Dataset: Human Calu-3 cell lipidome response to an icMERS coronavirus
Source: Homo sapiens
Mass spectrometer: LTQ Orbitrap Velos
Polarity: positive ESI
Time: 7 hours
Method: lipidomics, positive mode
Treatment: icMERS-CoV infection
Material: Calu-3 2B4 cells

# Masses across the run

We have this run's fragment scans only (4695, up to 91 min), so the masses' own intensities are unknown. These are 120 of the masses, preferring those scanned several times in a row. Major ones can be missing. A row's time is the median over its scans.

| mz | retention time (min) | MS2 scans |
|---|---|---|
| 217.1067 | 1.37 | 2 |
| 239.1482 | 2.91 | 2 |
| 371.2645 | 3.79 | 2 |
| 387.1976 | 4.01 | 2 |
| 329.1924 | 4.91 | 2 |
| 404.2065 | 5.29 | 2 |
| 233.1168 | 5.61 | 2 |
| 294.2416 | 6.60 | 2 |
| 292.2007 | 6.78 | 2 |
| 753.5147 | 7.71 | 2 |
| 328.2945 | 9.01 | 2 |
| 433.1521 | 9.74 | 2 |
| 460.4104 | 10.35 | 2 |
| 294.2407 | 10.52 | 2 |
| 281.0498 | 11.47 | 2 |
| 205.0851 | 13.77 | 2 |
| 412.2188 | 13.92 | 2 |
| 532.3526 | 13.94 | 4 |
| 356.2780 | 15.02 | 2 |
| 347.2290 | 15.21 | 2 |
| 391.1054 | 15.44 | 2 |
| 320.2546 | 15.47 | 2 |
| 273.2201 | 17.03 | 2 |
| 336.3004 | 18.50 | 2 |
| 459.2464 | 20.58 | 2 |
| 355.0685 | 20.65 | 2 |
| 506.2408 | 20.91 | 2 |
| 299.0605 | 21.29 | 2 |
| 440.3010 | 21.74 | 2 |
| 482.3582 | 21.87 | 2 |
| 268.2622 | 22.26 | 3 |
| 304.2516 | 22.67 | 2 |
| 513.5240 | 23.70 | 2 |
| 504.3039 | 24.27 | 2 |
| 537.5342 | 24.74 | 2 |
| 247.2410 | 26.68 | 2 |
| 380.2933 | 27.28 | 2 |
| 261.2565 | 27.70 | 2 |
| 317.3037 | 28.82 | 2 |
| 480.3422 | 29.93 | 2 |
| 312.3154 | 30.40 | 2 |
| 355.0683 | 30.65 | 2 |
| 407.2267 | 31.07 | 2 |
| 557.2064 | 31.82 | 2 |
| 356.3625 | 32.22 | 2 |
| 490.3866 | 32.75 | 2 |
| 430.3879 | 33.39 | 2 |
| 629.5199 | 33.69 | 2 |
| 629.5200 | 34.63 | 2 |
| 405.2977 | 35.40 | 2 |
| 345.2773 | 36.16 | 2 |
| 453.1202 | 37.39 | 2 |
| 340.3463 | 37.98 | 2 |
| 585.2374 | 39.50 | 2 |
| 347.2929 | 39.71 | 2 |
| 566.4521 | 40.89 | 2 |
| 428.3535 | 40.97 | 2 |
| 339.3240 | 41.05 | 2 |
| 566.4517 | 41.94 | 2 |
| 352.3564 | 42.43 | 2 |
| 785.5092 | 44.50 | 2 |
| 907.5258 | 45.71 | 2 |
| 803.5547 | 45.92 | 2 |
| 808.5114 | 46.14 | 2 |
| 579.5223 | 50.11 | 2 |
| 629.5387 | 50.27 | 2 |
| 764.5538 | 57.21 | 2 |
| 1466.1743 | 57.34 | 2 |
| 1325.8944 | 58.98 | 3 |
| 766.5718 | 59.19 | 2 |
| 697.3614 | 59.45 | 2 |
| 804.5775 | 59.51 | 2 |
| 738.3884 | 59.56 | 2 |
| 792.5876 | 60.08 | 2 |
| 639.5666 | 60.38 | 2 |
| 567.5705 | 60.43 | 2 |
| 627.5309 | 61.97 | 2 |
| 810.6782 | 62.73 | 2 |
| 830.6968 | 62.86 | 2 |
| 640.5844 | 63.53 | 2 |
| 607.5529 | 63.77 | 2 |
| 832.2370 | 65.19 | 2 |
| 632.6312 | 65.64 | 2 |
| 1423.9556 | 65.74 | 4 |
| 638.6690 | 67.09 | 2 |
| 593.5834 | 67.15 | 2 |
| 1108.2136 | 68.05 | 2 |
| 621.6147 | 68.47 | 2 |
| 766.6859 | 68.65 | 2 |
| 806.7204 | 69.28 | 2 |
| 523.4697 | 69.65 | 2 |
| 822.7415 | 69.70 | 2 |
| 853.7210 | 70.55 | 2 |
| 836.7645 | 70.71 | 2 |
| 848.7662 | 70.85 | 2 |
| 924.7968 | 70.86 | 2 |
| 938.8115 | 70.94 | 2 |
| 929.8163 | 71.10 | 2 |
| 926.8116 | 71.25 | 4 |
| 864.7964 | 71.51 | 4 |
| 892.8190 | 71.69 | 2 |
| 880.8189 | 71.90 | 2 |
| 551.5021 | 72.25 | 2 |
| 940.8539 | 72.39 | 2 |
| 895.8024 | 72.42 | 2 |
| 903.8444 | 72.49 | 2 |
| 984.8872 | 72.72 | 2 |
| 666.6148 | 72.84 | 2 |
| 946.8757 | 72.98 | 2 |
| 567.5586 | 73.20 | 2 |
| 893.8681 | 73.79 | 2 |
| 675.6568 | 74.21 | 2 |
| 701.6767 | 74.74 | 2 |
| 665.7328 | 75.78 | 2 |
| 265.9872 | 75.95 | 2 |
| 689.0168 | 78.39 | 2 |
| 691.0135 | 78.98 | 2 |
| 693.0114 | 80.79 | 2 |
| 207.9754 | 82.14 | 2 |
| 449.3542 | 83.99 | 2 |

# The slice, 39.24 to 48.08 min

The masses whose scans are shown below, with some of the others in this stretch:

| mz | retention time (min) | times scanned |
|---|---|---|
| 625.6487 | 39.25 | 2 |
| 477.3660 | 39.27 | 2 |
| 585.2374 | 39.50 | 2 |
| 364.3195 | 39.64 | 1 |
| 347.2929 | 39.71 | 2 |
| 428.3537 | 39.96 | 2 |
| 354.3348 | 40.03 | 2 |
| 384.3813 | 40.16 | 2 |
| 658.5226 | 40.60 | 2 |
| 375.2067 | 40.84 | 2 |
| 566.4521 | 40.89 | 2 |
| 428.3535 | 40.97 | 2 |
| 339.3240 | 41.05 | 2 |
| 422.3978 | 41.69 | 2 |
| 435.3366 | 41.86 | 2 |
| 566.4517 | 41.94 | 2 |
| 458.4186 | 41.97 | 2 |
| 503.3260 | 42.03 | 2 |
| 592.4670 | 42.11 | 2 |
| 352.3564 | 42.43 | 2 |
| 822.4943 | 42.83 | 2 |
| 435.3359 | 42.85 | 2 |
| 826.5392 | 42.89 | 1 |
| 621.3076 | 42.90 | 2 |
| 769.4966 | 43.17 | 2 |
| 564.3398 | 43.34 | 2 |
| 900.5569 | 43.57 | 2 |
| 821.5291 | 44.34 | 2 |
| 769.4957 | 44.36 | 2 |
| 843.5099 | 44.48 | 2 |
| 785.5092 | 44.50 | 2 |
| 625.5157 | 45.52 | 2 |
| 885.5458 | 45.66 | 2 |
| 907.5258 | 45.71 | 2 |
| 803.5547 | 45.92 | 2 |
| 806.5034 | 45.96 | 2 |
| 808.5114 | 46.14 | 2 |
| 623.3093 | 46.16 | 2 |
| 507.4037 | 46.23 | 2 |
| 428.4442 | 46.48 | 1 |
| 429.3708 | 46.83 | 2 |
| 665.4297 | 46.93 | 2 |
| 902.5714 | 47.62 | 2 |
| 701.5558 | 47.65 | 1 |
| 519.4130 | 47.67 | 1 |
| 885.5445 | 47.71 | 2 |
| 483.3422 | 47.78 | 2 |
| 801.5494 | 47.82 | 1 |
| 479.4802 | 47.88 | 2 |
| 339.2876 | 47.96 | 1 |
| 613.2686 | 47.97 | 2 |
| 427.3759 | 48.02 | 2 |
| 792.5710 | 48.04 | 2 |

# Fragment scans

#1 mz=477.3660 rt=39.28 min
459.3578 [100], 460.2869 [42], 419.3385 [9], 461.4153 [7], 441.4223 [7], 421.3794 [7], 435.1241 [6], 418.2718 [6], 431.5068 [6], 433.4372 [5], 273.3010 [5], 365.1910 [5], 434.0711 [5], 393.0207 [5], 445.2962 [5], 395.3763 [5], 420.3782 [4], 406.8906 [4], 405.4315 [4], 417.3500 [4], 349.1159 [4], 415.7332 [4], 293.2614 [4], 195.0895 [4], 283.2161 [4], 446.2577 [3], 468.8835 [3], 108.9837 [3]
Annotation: Ion formula C28H49N2O4+; adduct and structure open.
Fragment ions:
- 421.3794 C26H49N2O2+
- 459.3578 C28H47N2O3+

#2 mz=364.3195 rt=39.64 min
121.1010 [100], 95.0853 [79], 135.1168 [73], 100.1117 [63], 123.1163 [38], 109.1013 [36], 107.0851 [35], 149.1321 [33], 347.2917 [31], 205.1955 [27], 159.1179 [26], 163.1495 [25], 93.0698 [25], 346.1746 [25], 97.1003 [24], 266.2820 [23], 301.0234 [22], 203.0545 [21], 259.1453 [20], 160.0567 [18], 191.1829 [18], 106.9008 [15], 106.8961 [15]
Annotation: Ion formula C23H42NO2+; adduct and structure open.
Fragment ions:
- 93.0698 C7H9+
- 95.0853 C7H11+
- 97.1003 C7H13+
- 107.0851 C8H11+
- 109.1013 C8H13+
- 121.1010 C9H13+
- 123.1163 C9H15+
- 135.1168 C10H15+
- 149.1321 C11H17+
- 205.1955 C15H25+

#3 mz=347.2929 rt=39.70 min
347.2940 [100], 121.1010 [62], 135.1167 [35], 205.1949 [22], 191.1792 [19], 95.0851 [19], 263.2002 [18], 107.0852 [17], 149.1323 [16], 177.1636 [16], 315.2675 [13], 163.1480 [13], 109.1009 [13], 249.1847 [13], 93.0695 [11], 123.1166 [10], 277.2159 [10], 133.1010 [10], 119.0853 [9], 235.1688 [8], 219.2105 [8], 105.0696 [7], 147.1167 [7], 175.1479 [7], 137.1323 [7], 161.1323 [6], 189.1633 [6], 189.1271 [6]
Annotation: Ion formula C23H39O2+; adduct and structure open.
Fragment ions:
- 93.0695 C7H9+
- 95.0851 C7H11+
- 105.0696 C8H9+
- 107.0852 C8H11+
- 109.1009 C8H13+
- 119.0853 C9H11+
- 121.1010 C9H13+
- 123.1166 C9H15+
- 133.1010 C10H13+
- 135.1167 C10H15+
- 137.1323 C10H17+
- 147.1167 C11H15+
- 149.1323 C11H17+
- 161.1323 C12H17+
- 163.1480 C12H19+
- 175.1479 C13H19+
- 177.1636 C13H21+
- 189.1271 C13H17O+
- 189.1633 C14H21+
- 191.1792 C14H23+
- 205.1949 C15H25+
- 219.2105 C16H27+
- 235.1688 C15H23O2+
- 249.1847 C16H25O2+
- 263.2002 C17H27O2+
- 277.2159 C18H29O2+
- 315.2675 C22H35O+
- 347.2940 precursor

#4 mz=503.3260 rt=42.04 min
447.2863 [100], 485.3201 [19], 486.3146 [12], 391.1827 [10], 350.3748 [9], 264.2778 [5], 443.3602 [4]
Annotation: Ion formula C30H48O4P+; adduct and structure open. This scan alone may not settle the call. Much of the strong signal is not assigned to this ion.

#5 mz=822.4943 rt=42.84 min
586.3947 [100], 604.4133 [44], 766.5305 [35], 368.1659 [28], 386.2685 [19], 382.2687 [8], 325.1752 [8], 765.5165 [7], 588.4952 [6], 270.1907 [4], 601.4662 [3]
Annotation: Tentative composition C44H72NO13+. This scan alone may not settle the call.
Fragment ions:
- 386.2685 C24H36NO3+
- 586.3947 C31H56NO9+

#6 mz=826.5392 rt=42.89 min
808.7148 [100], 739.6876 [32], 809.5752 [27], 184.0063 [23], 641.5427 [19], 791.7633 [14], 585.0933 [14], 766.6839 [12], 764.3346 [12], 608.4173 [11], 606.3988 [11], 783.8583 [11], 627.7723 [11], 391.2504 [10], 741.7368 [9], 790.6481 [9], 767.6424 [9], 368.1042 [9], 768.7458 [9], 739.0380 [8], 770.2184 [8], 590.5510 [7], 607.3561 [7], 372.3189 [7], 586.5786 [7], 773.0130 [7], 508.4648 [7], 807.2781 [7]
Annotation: Tentative composition C41H81NO13P+. Another ion of the same compound would help confirm this. Much of the strong signal is not assigned to this ion.

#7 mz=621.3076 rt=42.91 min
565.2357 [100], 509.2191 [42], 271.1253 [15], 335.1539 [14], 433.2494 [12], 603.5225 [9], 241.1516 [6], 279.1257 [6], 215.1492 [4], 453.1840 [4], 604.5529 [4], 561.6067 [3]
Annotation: Ion formula C33H51O7P2+; adduct and structure open. This scan alone may not settle the call.

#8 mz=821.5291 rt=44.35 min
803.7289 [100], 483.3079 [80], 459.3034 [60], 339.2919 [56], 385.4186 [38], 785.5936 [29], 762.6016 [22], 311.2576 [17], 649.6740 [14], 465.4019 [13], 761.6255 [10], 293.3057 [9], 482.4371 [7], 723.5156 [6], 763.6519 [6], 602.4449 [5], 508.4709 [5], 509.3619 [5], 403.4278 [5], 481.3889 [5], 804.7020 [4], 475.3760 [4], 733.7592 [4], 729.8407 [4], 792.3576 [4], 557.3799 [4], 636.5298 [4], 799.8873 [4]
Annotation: Tentative composition C46H78O10P+.

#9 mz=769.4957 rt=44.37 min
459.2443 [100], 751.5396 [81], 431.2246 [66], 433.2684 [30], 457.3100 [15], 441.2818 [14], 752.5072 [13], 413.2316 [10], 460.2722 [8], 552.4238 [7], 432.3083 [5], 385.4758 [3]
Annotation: Tentative composition C40H75NaO10P+.

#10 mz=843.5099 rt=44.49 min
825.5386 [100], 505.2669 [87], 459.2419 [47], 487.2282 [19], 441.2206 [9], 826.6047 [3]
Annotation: Ion formula C46H77NaO10P+; adduct and structure open. This scan alone may not settle the call.
Fragment ions:
- 505.2669 C26H43NaO6P+

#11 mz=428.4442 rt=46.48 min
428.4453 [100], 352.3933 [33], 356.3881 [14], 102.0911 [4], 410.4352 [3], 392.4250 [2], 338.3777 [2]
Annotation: Ion formula C27H58NO2+; adduct and structure open.
Fragment ions:
- 102.0911 C5H12NO+
- 338.3777 C23H48N+
- 352.3933 C24H50N+
- 356.3881 C23H50NO+
- 392.4250 C27H54N+
- 410.4352 C27H56NO+
- 428.4453 precursor

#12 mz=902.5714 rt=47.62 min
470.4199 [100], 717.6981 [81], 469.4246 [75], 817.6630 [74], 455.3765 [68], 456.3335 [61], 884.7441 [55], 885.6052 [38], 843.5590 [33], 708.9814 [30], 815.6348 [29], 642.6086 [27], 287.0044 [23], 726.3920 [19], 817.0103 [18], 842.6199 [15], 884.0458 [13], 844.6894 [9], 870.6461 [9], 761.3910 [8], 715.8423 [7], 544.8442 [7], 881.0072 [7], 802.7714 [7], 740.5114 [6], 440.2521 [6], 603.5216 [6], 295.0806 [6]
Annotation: Tentative composition C47H85NO13P+.
Fragment ions:
- 295.0806 C14H15O7+
- 455.3765 C30H49NO2+•
- 456.3335 C25H46NO6+
- 469.4246 C29H57O4+
- 470.4199 C28H56NO4+
- 740.5114 C44H70NO8+
- 843.5590 C45H82NO11P+•

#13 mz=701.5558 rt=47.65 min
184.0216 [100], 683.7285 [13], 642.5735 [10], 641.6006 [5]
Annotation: Tentative composition C39H78N2O6P+. This scan alone may not settle the call. Much of the strong signal is not assigned to this ion.

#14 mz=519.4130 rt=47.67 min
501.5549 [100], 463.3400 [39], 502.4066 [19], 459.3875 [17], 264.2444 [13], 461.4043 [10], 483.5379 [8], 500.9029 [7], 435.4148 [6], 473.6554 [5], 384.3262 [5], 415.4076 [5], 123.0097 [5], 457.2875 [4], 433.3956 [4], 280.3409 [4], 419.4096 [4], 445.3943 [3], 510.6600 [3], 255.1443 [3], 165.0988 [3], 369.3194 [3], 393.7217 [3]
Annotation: Tentative composition C31H55N2O4+. This scan alone may not settle the call.

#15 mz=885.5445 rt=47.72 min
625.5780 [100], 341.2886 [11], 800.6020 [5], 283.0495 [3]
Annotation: Likely formula C47H81O13P ([M+H]+, ion C47H82O13P+). Class: Glycerophospholipids. This scan alone may not settle the call.
Fragment ions:
- 625.5780 C39H77O5+

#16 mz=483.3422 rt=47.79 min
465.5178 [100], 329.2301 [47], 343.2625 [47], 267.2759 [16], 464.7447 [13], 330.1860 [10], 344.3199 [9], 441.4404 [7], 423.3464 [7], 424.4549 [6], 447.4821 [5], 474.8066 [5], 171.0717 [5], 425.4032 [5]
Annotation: Ion formula C29H48NaO4+; adduct and structure open. This scan alone may not settle the call.

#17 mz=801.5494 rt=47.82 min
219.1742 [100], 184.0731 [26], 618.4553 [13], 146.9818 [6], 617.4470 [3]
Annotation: Likely formula C48H69N3O6 ([M+NH4]+, ion C48H73N4O6+). Another ion of the same compound would help confirm this.
Fragment ions:
- 219.1742 C15H23O+
- 618.4553 C43H58N2O+•

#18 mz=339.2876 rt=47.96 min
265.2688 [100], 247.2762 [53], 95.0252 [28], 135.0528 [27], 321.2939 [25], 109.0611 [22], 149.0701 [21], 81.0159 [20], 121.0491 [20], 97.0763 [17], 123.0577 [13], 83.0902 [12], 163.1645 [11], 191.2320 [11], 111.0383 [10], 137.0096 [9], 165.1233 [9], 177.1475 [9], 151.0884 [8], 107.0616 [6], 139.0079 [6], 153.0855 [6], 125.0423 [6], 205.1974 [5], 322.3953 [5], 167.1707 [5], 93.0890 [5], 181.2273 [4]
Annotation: Ion formula C21H39O3+; adduct and structure open. This scan alone may not settle the call. Much of the strong signal is not assigned to this ion.

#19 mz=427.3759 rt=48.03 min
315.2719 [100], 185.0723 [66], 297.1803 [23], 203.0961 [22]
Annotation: Ion formula C26H51O4+; adduct and structure open. This scan alone may not settle the call. Much of the strong signal is not assigned to this ion.

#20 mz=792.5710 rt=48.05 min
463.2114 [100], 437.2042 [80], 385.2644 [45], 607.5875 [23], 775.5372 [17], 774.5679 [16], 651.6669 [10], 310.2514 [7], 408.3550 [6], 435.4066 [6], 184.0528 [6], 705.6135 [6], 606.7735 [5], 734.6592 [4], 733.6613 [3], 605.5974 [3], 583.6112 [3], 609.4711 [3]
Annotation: Tentative composition C42H83NO10P+. Much of the strong signal is not assigned to this ion.

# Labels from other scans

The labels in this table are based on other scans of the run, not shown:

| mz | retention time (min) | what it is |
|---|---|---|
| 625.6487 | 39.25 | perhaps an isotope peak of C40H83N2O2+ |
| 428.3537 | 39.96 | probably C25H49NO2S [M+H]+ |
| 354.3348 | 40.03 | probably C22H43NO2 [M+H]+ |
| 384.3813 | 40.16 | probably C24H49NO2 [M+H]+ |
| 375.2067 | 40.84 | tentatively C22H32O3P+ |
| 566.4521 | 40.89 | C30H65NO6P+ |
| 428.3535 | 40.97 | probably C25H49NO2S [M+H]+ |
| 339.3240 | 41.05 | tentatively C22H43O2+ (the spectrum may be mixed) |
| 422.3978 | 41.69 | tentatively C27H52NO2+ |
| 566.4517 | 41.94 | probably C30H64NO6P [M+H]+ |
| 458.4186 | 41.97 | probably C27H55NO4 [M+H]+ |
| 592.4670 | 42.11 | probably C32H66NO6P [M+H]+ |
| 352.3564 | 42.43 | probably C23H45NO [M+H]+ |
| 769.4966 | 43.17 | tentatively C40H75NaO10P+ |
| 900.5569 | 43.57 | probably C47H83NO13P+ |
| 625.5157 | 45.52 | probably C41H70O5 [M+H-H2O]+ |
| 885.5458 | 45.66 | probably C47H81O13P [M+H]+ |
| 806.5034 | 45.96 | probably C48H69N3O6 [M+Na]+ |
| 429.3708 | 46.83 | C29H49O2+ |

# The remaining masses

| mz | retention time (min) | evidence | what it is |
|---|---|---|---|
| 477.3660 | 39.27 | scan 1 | C28H49N2O4+ |
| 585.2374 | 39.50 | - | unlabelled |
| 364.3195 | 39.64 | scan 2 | C23H42NO2+ |
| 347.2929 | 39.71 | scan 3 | C23H39O2+ |
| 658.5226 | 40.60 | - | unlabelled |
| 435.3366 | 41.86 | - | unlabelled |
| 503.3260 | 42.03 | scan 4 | probably C30H48O4P+ (the spectrum may be mixed) |
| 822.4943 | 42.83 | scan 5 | tentatively C44H72NO13+ |
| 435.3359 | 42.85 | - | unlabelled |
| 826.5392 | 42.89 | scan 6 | tentatively C41H81NO13P+ (the spectrum may be mixed) |
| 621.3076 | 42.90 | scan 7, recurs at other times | probably C33H51O7P2+ (perhaps background, or a peak's tail) |
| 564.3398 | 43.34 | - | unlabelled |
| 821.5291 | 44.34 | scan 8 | tentatively C46H78O10P+ |
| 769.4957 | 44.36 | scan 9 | tentatively C40H75NaO10P+ |
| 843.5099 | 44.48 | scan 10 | probably C46H77NaO10P+ |
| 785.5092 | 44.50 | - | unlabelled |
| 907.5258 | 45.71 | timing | probably [M+Na]+ of the molecule that gives 885.5458 (C47H81O13P) |
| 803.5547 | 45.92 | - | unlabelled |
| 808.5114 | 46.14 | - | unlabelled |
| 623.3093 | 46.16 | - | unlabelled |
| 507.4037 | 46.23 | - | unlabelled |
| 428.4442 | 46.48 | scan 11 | C27H58NO2+ |
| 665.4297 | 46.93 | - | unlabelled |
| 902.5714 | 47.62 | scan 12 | tentatively C47H85NO13P+ |
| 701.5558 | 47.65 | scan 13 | tentatively C39H78N2O6P+ (the spectrum may be mixed) |
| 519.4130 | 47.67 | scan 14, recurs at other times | tentatively C31H55N2O4+ (perhaps background, or a peak's tail) |
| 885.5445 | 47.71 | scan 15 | probably C47H81O13P [M+H]+ |
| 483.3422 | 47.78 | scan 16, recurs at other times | probably C29H48NaO4+ (perhaps background, or a peak's tail) |
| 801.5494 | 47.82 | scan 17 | probably C48H69N3O6 [M+NH4]+ |
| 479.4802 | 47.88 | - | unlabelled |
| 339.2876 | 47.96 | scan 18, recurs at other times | probably C21H39O3+ (the spectrum may be mixed) (perhaps background, or a peak's tail) |
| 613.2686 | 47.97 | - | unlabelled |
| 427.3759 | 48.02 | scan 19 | probably C26H51O4+ (the spectrum may be mixed) |
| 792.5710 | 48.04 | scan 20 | tentatively C42H83NO10P+ (the spectrum may be mixed) |

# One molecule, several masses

- At 45.66 min, 2 masses probably come from one molecule, C47H81O13P: 885.5458 [M+H]+ and 907.5258 [M+Na]+.